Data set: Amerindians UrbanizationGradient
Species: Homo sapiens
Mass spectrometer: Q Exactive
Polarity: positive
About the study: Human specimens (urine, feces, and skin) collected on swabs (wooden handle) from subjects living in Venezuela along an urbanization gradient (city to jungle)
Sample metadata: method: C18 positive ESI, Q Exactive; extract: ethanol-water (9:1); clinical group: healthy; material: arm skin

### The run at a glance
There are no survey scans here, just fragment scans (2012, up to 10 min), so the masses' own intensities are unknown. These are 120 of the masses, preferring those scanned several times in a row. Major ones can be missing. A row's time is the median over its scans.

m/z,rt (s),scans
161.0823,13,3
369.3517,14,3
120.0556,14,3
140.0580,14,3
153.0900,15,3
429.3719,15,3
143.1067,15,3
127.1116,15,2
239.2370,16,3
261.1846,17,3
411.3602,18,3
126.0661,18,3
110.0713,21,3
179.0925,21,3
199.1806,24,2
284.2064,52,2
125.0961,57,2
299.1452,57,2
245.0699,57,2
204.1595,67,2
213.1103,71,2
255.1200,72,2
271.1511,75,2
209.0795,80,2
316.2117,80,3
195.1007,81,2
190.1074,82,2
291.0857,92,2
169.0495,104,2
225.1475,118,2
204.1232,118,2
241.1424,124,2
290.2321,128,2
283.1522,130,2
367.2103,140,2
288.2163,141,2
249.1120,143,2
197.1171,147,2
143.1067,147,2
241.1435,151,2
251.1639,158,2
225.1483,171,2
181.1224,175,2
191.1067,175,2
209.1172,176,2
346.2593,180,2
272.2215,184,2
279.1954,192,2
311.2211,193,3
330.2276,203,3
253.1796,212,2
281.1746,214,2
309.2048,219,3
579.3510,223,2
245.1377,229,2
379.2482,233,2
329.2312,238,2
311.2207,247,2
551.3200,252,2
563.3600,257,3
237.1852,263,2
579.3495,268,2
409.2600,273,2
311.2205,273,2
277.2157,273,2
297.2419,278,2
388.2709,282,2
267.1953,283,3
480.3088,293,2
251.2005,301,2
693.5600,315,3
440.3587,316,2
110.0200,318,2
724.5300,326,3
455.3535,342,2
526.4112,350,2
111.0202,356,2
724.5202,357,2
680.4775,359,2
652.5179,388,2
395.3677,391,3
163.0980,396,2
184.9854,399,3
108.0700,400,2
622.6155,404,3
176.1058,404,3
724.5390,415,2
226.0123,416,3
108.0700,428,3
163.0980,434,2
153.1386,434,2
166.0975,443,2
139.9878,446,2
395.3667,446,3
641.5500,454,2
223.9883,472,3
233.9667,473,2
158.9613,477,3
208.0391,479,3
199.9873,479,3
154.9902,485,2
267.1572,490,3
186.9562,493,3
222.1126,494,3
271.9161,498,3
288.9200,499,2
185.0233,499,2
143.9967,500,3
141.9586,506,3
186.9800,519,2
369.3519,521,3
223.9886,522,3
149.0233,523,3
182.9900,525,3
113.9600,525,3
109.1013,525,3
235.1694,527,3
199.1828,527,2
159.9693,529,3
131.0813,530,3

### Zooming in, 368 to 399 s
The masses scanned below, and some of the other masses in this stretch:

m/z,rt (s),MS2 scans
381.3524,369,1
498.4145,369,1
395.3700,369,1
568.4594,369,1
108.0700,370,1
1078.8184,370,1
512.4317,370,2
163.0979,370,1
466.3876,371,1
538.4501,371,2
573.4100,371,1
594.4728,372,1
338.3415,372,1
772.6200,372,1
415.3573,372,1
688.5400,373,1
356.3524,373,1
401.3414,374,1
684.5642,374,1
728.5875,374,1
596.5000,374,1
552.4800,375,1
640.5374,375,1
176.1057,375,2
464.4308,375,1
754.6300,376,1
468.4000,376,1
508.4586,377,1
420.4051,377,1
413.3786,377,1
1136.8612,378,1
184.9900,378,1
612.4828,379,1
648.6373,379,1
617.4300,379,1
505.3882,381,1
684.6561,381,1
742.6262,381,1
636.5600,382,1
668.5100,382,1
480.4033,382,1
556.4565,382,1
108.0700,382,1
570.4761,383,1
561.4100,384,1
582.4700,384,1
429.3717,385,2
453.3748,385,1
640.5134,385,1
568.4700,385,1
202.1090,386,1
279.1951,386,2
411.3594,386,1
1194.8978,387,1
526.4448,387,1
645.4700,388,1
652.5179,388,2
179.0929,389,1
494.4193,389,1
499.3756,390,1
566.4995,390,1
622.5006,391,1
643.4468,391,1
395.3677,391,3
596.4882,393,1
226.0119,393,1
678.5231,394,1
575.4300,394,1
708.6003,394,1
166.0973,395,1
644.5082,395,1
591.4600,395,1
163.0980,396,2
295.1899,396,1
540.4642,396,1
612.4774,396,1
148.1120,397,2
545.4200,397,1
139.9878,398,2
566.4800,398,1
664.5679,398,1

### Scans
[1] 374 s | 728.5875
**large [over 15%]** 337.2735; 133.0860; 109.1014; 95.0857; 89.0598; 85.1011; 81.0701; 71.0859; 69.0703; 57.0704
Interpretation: C38H82NO11+; most likely C38H78O11 as [M+NH4]+. No structure assigned. Class: Organooxygen compounds. This scan alone may not settle the call.
Assigned peaks:
- 337.2735 C21H37O3+
- 109.1014 C8H13+
- 95.0857 C7H11+
- 85.1011 C6H13+
- 81.0701 C6H9+
- 71.0859 C5H11+
- 69.0703 C5H9+
- 57.0704 C4H9+
Ranked candidates for C38H78O11 [M+NH4]+:
- 9% CCCCCCCCCCCCCCCCCCOCCOCCOCCOCCOCCOCCOCCOCCOCCOCCO
- 8% CCCCCCCCCCCCCCOCC(C)OCC(C)OCC(C)OCC(C)OCCOCCOCCOCCOCCOCCO
- 4% CCCCCCCCCCCCCCCOCC(C)OCC(C)OCC(C)OCCOCCOCCOCCOCCOCCOCCO
- 4% CCCCCCCCCCCCOCC(C)OCC(C)OCC(C)OCC(C)OCC(C)OCC(C)OCCOCCOCCOCCO
- 3% CCCCCCCCCCCCCCCCOCC(C)OCC(C)OCCOCCOCCOCCOCCOCCOCCOCCO (in silico)
- 72% none of these

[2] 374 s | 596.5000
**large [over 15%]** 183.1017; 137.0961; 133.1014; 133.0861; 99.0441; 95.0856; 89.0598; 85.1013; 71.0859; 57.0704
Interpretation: By mass alone: 95.0856 C7H11+, 89.0598 C4H9O2+, 85.1013 C6H13+, 71.0859 C5H11+, 57.0704 C4H9+. Possible markers: 89.0598 (polyethylene glycol unit). No confident formula. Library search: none.

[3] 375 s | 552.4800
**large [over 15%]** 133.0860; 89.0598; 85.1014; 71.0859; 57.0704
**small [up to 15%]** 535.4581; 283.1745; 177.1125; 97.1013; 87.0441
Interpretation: [M+NH4]+ of C30H62O7; a weak lead is CCCCCCCCCCCCCCCCCCOCCOCCOCCOCCOCCOCCO or something close to it. Class: Organooxygen compounds.
Assigned peaks:
- 535.4581 C30H63O7+ (NH3 lost)
- 283.1745 C12H27O7+
- 97.1013 C7H13+
- 87.0441 C4H7O2+
- 85.1014 C6H13+
- 71.0859 C5H11+
- 57.0704 C4H9+

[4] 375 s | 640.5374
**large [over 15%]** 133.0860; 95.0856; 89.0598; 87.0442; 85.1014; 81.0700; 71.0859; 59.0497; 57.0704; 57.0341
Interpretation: By mass alone: 95.0856 C7H11+, 89.0598 C4H9O2+, 87.0442 C4H7O2+, 85.1014 C6H13+, 81.0700 C6H9+, 71.0859 C5H11+, 59.0497 C3H7O+, 57.0704 C4H9+, 57.0341 C3H5O+. Possible markers: 89.0598 (polyethylene glycol unit). No confident formula. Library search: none.

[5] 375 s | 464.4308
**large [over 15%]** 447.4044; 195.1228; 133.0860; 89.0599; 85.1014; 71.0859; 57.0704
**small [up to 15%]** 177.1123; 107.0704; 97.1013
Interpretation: [M+NH4]+ of C26H54O5; a weak lead is 2-[2-[2-(2-octadecoxyethoxy)ethoxy]ethoxy]ethanol, CCCCCCCCCCCCCCCCCCOCCOCCOCCOCCO or something close to it. Class: Organooxygen compounds.
Assigned peaks:
- 447.4044 C26H55O5+ (NH3 lost)
- 195.1228 C8H19O5+
- 107.0704 C4H11O3+
- 97.1013 C7H13+
- 85.1014 C6H13+
- 71.0859 C5H11+
- 57.0704 C4H9+

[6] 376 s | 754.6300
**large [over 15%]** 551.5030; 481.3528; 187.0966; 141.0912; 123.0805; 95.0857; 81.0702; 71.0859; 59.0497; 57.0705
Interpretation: By mass alone: 141.0912 C8H13O2+, 95.0857 C7H11+, 81.0702 C6H9+, 71.0859 C5H11+, 59.0497 C3H7O+, 57.0705 C4H9+. Tentative formulas, best first: C43H84N3O7+, score 0.26. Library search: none.

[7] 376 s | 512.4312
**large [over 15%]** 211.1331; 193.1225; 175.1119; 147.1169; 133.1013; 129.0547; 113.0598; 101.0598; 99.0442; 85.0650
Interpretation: C30H58NO5+; most likely C30H54O5 as [M+NH4]+. No structure assigned.
Assigned peaks:
- 211.1331 C12H19O3+
- 193.1225 C12H17O2+
- 175.1119 C12H15O+
- 147.1169 C11H15+
- 129.0547 C6H9O3+
- 113.0598 C6H9O2+
- 101.0598 C5H9O2+
- 99.0442 C5H7O2+
- 85.0650 C5H9O+

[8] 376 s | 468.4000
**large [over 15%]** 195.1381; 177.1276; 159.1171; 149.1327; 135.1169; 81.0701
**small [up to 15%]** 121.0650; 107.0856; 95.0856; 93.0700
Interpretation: By mass alone: 159.1171 C12H15+, 149.1327 C11H17+, 135.1169 C10H15+, 121.0650 C8H9O+, 107.0856 C8H11+, 95.0856 C7H11+, 93.0700 C7H9+, 81.0701 C6H9+. No confident formula. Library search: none.

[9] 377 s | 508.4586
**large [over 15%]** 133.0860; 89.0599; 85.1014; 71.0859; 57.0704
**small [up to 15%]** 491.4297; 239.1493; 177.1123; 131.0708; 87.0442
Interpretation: Tentative composition C28H62NO6+.
Assigned peaks:
- 491.4297 C28H59O6+ (NH3 lost)
- 239.1493 C10H23O6+
- 131.0708 C6H11O3+
- 87.0442 C4H7O2+
- 85.1014 C6H13+
- 71.0859 C5H11+
- 57.0704 C4H9+
Ranked candidates for C28H58O6 [M+NH4]+:
- 28% 2-[2-[2-[2-(2-octadecoxyethoxy)ethoxy]ethoxy]ethoxy]ethanol, CCCCCCCCCCCCCCCCCCOCCOCCOCCOCCOCCO
- 72% none of these

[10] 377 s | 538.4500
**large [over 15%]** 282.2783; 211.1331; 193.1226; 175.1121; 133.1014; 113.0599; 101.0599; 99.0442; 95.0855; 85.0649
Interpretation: Tentative composition C32H60NO5+. This scan alone may not settle the call.
Assigned peaks:
- 282.2783 C18H36NO+
- 211.1331 C12H19O3+
- 193.1226 C12H17O2+
- 175.1121 C12H15O+
- 113.0599 C6H9O2+
- 101.0599 C5H9O2+
- 99.0442 C5H7O2+
- 95.0855 C7H11+
- 85.0649 C5H9O+

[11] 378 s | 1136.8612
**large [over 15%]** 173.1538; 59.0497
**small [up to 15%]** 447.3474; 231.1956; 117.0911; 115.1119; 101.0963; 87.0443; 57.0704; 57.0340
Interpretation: By mass alone: 59.0497 C3H7O+, 57.0704 C4H9+. No confident formula. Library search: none.

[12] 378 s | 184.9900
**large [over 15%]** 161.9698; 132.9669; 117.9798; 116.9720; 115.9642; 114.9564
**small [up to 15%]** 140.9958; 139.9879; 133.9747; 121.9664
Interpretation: Reads as inorganic or metal-containing ion.

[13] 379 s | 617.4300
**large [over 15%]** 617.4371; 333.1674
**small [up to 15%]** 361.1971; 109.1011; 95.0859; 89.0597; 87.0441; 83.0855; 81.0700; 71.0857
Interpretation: By mass alone: 109.1011 C8H13+, 95.0859 C7H11+, 89.0597 C4H9O2+, 87.0441 C4H7O2+, 83.0855 C6H11+, 81.0700 C6H9+, 71.0857 C5H11+. Possible markers: 89.0597 (polyethylene glycol unit). No confident formula. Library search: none.

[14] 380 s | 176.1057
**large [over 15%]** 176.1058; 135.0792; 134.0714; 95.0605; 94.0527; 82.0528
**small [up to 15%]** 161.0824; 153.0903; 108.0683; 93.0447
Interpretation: By mass alone: 134.0714 C7H8N3+. No confident formula. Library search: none.

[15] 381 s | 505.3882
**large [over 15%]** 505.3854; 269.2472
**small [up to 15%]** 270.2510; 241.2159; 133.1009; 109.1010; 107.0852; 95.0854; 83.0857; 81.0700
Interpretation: Tentative formulas, best first: C31H53O5+, score 0.85. The first would be C31H52O5 as [M+H]+. If C31H53O5+: assigned product ions: 269.2472 C17H33O2+, 241.2159 C15H29O2+, 109.1010 C8H13+, 107.0852 C8H11+, 95.0854 C7H11+, 83.0857 C6H11+, 81.0700 C6H9+. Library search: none.

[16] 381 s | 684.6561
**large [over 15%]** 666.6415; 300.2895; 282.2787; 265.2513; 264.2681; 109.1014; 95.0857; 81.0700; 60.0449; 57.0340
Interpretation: By mass alone: 109.1014 C8H13+, 95.0857 C7H11+, 81.0700 C6H9+, 60.0449 C2H6NO+, 57.0340 C3H5O+. No confident formula. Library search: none.

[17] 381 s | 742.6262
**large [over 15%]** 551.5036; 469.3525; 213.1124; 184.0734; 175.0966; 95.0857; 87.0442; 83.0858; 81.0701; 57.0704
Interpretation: By mass alone: 95.0857 C7H11+, 87.0442 C4H7O2+, 83.0858 C6H11+, 81.0701 C6H9+, 57.0704 C4H9+. No confident formula. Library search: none.

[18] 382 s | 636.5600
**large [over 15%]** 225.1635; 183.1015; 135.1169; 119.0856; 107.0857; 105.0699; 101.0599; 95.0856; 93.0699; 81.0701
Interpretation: By mass alone: 135.1169 C10H15+, 119.0856 C9H11+, 107.0857 C8H11+, 105.0699 C8H9+, 101.0599 C5H9O2+, 95.0856 C7H11+, 93.0699 C7H9+, 81.0701 C6H9+. No confident formula. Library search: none.

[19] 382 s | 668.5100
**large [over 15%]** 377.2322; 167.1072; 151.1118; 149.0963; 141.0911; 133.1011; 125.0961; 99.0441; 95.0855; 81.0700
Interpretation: Tentative composition C38H70NO8+.
Assigned peaks:
- 167.1072 C10H15O2+
- 151.1118 C10H15O+
- 149.0963 C10H13O+
- 141.0911 C8H13O2+
- 99.0441 C5H7O2+
- 95.0855 C7H11+
- 81.0700 C6H9+

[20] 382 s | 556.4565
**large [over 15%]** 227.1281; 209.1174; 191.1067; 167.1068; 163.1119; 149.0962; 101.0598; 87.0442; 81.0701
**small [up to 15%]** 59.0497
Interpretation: C32H62NO6+; most likely C32H58O6 as [M+NH4]+. No structure assigned.
Assigned peaks:
- 227.1281 C12H19O4+
- 209.1174 C12H17O3+
- 191.1067 C12H15O2+
- 167.1068 C10H15O2+
- 163.1119 C11H15O+
- 149.0962 C10H13O+
- 101.0598 C5H9O2+
- 87.0442 C4H7O2+
- 81.0701 C6H9+
- 59.0497 C3H7O+

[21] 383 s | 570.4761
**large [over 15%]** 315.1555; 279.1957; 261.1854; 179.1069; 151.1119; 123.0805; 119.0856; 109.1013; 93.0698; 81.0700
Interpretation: Tentative composition C33H64NO6+. This spectrum alone may not be enough to confirm it.
Assigned peaks:
- 279.1957 C17H27O3+
- 261.1854 C17H25O2+
- 179.1069 C11H15O2+
- 151.1119 C10H15O+
- 119.0856 C9H11+
- 109.1013 C8H13+
- 93.0698 C7H9+
- 81.0700 C6H9+

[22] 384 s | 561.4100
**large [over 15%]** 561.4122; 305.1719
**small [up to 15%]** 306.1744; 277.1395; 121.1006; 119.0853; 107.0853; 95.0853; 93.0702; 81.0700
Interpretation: Comes out with scan 20, and the two masses fit one molecule, C32H58O6, as [M+NH4]+ there and [M+Na]+ here. So this ion is probably C32H58NaO6+.
Assigned peaks:
- 561.4122 C32H58NaO6+ precursor
- 305.1719 C16H26NaO4+
- 119.0853 C9H11+
- 95.0853 C7H11+
- 81.0700 C6H9+

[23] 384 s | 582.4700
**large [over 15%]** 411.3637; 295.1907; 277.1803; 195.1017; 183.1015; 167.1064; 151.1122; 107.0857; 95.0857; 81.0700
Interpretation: By mass alone: 151.1122 C10H15O+, 107.0857 C8H11+, 95.0857 C7H11+, 81.0700 C6H9+. Tentative formulas, best first: C34H64NO6+, score 0.21. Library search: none.

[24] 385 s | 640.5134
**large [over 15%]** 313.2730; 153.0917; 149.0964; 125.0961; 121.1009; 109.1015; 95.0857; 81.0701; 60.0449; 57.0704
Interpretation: Tentative composition C37H70NO7+. This scan alone may not settle the call.
Assigned peaks:
- 313.2730 C19H37O3+
- 153.0917 C9H13O2+
- 149.0964 C10H13O+
- 109.1015 C8H13+
- 95.0857 C7H11+
- 81.0701 C6H9+
- 57.0704 C4H9+

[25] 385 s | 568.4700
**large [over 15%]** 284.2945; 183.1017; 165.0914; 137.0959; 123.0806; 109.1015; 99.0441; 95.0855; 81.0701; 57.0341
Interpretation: By mass alone: 109.1015 C8H13+, 95.0855 C7H11+, 81.0701 C6H9+, 57.0341 C3H5O+. Tentative formulas, best first: C37H62NO3+, score 0.34. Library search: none.

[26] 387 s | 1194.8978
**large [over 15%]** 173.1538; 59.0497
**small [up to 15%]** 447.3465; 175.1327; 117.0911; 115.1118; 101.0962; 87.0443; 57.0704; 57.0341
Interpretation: By mass alone: 59.0497 C3H7O+, 57.0704 C4H9+. No confident formula. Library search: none.

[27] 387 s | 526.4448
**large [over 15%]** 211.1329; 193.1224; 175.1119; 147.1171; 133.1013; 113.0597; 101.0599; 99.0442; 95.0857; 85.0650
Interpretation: Tentative formulas, best first: C31H60NO5+, score 0.55. If C31H60NO5+: assigned ions: 211.1329 C12H19O3+, 193.1224 C12H17O2+, 175.1119 C12H15O+, 147.1171 C11H15+, 113.0597 C6H9O2+, 101.0599 C5H9O2+, 99.0442 C5H7O2+, 95.0857 C7H11+, 85.0650 C5H9O+. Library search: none.

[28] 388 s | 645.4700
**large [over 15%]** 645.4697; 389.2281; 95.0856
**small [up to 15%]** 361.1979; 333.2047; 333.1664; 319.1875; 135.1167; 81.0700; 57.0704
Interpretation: C37H66NaO7+; most likely C37H66O7 as [M+Na]+. No structure assigned. This scan alone may not settle the call.
Assigned peaks:
- 645.4697 C37H66NaO7+ precursor
- 361.1979 C19H30NaO5+
- 333.1664 C17H26NaO5+
- 319.1875 C17H28NaO4+
- 135.1167 C10H15+
- 95.0856 C7H11+
- 81.0700 C6H9+
- 57.0704 C4H9+

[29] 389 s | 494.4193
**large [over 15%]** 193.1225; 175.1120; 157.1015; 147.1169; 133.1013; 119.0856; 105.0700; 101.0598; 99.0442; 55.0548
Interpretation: C30H56NO4+; most likely C30H52O4 as [M+NH4]+. No structure assigned.
Assigned peaks:
- 193.1225 C12H17O2+
- 175.1120 C12H15O+
- 157.1015 C12H13+
- 147.1169 C11H15+
- 119.0856 C9H11+
- 105.0700 C8H9+
- 101.0598 C5H9O2+
- 99.0442 C5H7O2+
- 55.0548 C4H7+

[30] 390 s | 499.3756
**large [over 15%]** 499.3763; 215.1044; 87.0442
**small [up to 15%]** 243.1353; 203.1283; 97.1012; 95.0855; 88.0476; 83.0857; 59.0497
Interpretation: Elutes with scan 29, and the two masses fit one molecule, C30H52O4, as [M+NH4]+ there and [M+Na]+ here. Going by this scan only: By mass alone: 95.0855 C7H11+, 87.0442 C4H7O2+, 59.0497 C3H7O+. Tentative formulas, best first: C30H52NaO4+, score 0.13. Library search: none.

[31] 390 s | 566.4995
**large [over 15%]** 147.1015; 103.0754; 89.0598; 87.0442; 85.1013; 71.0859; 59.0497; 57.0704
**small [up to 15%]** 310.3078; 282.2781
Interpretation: Tentative composition C31H68NO7+.
Assigned peaks:
- 282.2781 C18H36NO+
- 147.1015 C7H15O3+
- 103.0754 C5H11O2+
- 87.0442 C4H7O2+
- 85.1013 C6H13+
- 71.0859 C5H11+
- 59.0497 C3H7O+
- 57.0704 C4H9+
Ranked candidates for C31H64O7 [M+NH4]+:
- 28% CCCCCCCCCCCCCCCCCCOCCOCCOCCOCCOCCOCCOC
- 72% none of these

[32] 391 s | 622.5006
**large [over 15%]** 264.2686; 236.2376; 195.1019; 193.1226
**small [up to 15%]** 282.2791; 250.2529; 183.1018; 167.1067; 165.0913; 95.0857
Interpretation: Tentative composition C37H68NO6+. This ion alone may not settle the call.
Assigned peaks:
- 282.2791 C18H36NO+
- 264.2686 C18H34N+
- 250.2529 C17H32N+
- 236.2376 C16H30N+
- 195.1019 C11H15O3+
- 193.1226 C12H17O2+
- 183.1018 C10H15O3+
- 167.1067 C10H15O2+
- 165.0913 C10H13O2+
- 95.0857 C7H11+

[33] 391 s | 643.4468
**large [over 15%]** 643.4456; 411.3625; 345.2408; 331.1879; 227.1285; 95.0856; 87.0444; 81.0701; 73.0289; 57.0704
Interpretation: By mass alone: 95.0856 C7H11+, 87.0444 C4H7O2+, 81.0701 C6H9+, 73.0289 C3H5O2+, 57.0704 C4H9+. No confident formula. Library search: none.

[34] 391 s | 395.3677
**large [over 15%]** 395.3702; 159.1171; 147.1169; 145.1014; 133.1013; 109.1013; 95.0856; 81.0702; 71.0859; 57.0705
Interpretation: C29H47+; most likely C29H50O2 as [M+H-2H2O]+. No structure assigned.
Assigned peaks:
- 395.3702 C29H47+ precursor
- 159.1171 C12H15+
- 147.1169 C11H15+
- 145.1014 C11H13+
- 109.1013 C8H13+
- 95.0856 C7H11+
- 81.0702 C6H9+
- 71.0859 C5H11+
- 57.0705 C4H9+

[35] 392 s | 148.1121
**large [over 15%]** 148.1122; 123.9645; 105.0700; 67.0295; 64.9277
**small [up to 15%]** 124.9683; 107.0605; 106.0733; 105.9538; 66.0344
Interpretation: Ion formula C10H14N+; adduct and structure open. This scan alone may not settle the call. Much of the strong signal is not assigned to this ion.

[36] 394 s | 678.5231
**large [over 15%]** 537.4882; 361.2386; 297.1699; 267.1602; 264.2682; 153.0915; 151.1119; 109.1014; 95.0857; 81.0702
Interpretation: By mass alone: 151.1119 C10H15O+, 109.1014 C8H13+, 95.0857 C7H11+, 81.0702 C6H9+. Tentative formulas, best first: C40H73NO5P+, score 0.20. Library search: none.

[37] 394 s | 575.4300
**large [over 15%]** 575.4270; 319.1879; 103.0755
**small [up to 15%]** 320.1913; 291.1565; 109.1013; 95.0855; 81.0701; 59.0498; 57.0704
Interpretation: Tentative composition C33H60NaO6+.
Assigned peaks:
- 575.4270 C33H60NaO6+ precursor
- 319.1879 C17H28NaO4+
- 291.1565 C15H24NaO4+
- 103.0755 C5H11O2+
- 81.0701 C6H9+

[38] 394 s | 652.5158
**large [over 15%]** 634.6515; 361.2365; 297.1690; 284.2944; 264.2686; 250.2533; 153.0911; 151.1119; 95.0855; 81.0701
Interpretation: Tentative composition C38H70NO7+. This scan alone may not settle the call.
Assigned peaks:
- 297.1690 C16H25O5+
- 284.2944 C18H38NO+
- 264.2686 C18H34N+
- 250.2533 C17H32N+
- 153.0911 C9H13O2+
- 151.1119 C10H15O+
- 95.0855 C7H11+
- 81.0701 C6H9+

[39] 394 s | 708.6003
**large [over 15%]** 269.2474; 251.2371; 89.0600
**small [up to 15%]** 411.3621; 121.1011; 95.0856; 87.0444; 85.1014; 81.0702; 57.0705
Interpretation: By mass alone: 95.0856 C7H11+, 89.0600 C4H9O2+, 87.0444 C4H7O2+, 85.1014 C6H13+, 81.0702 C6H9+, 57.0705 C4H9+. Possible markers: 89.0600 (polyethylene glycol unit). No confident formula. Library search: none.

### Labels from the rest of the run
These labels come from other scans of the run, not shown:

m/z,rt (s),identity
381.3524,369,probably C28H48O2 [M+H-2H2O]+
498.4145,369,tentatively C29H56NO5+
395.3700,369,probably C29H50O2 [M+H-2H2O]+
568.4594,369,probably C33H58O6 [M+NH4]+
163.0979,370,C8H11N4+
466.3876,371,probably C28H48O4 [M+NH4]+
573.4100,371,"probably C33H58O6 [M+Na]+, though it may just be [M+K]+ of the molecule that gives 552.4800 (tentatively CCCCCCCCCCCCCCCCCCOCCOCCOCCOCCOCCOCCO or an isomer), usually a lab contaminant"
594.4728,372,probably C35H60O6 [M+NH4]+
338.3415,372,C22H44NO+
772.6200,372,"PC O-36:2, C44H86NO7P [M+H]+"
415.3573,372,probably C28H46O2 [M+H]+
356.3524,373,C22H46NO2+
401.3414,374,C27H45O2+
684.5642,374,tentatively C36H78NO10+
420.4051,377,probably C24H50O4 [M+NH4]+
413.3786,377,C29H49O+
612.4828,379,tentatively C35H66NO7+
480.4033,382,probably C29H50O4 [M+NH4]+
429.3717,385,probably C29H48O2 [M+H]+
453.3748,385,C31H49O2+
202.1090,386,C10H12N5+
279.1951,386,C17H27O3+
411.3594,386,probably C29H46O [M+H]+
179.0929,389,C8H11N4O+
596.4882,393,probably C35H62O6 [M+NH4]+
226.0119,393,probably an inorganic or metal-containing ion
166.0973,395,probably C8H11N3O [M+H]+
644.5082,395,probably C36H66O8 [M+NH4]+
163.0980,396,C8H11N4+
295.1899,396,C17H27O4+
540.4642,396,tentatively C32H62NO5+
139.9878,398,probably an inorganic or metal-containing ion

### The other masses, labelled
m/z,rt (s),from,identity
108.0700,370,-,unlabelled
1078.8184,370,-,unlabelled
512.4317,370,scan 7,probably C30H54O5 [M+NH4]+
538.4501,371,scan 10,tentatively C32H60NO5+
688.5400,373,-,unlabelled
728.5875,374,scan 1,probably C38H78O11 [M+NH4]+
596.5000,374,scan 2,unlabelled
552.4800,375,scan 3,"tentatively CCCCCCCCCCCCCCCCCCOCCOCCOCCOCCOCCOCCO or an isomer, C30H62O7 [M+NH4]+, usually a lab contaminant"
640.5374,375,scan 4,unlabelled
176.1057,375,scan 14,unlabelled
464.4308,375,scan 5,"tentatively 2-[2-[2-(2-octadecoxyethoxy)ethoxy]ethoxy]ethanol or an isomer, C26H54O5 [M+NH4]+, usually a lab contaminant"
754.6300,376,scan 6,unlabelled
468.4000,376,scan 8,unlabelled
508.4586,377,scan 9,tentatively C28H62NO6+
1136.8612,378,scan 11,unlabelled
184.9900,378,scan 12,probably an inorganic or metal-containing ion
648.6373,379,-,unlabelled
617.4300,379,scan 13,unlabelled
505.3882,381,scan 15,unlabelled
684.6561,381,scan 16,unlabelled
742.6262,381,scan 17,unlabelled
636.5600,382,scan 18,unlabelled
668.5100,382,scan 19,tentatively C38H70NO8+
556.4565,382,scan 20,probably C32H58O6 [M+NH4]+
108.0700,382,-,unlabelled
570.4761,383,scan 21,tentatively C33H64NO6+
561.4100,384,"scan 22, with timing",probably [M+Na]+ of the molecule that gives 556.4565 (C32H58O6)
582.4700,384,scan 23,unlabelled
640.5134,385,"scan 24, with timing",probably [M+NH4]+ of the molecule that gives 645.4700 (C37H66O7)
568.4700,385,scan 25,unlabelled
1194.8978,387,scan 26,unlabelled
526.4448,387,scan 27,unlabelled
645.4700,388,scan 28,probably C37H66O7 [M+Na]+
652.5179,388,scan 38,tentatively C38H70NO7+
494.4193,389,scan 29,probably C30H52O4 [M+NH4]+
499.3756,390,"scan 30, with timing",probably [M+Na]+ of the molecule that gives 494.4193 (C30H52O4)
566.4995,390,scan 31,tentatively C31H68NO7+
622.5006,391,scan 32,tentatively C37H68NO6+
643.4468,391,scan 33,unlabelled
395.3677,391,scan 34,probably C29H50O2 [M+H-2H2O]+
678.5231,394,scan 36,unlabelled
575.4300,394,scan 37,tentatively C33H60NaO6+
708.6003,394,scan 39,unlabelled
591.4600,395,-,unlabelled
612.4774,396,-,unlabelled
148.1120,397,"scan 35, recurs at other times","probably C10H14N+ (the spectrum may be mixed) (perhaps background, or a peak's tail)"
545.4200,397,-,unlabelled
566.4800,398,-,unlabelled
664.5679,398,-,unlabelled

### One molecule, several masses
- At 382 s, 2 masses probably come from one molecule, C32H58O6: 556.4565 [M+NH4]+ and 561.4100 [M+Na]+.
- At 388 s, 2 masses probably come from one molecule, C37H66O7: 645.4700 [M+Na]+ and 640.5134 [M+NH4]+.
- At 389 s, 2 masses probably come from one molecule, C30H52O4: 494.4193 [M+NH4]+ and 499.3756 [M+Na]+.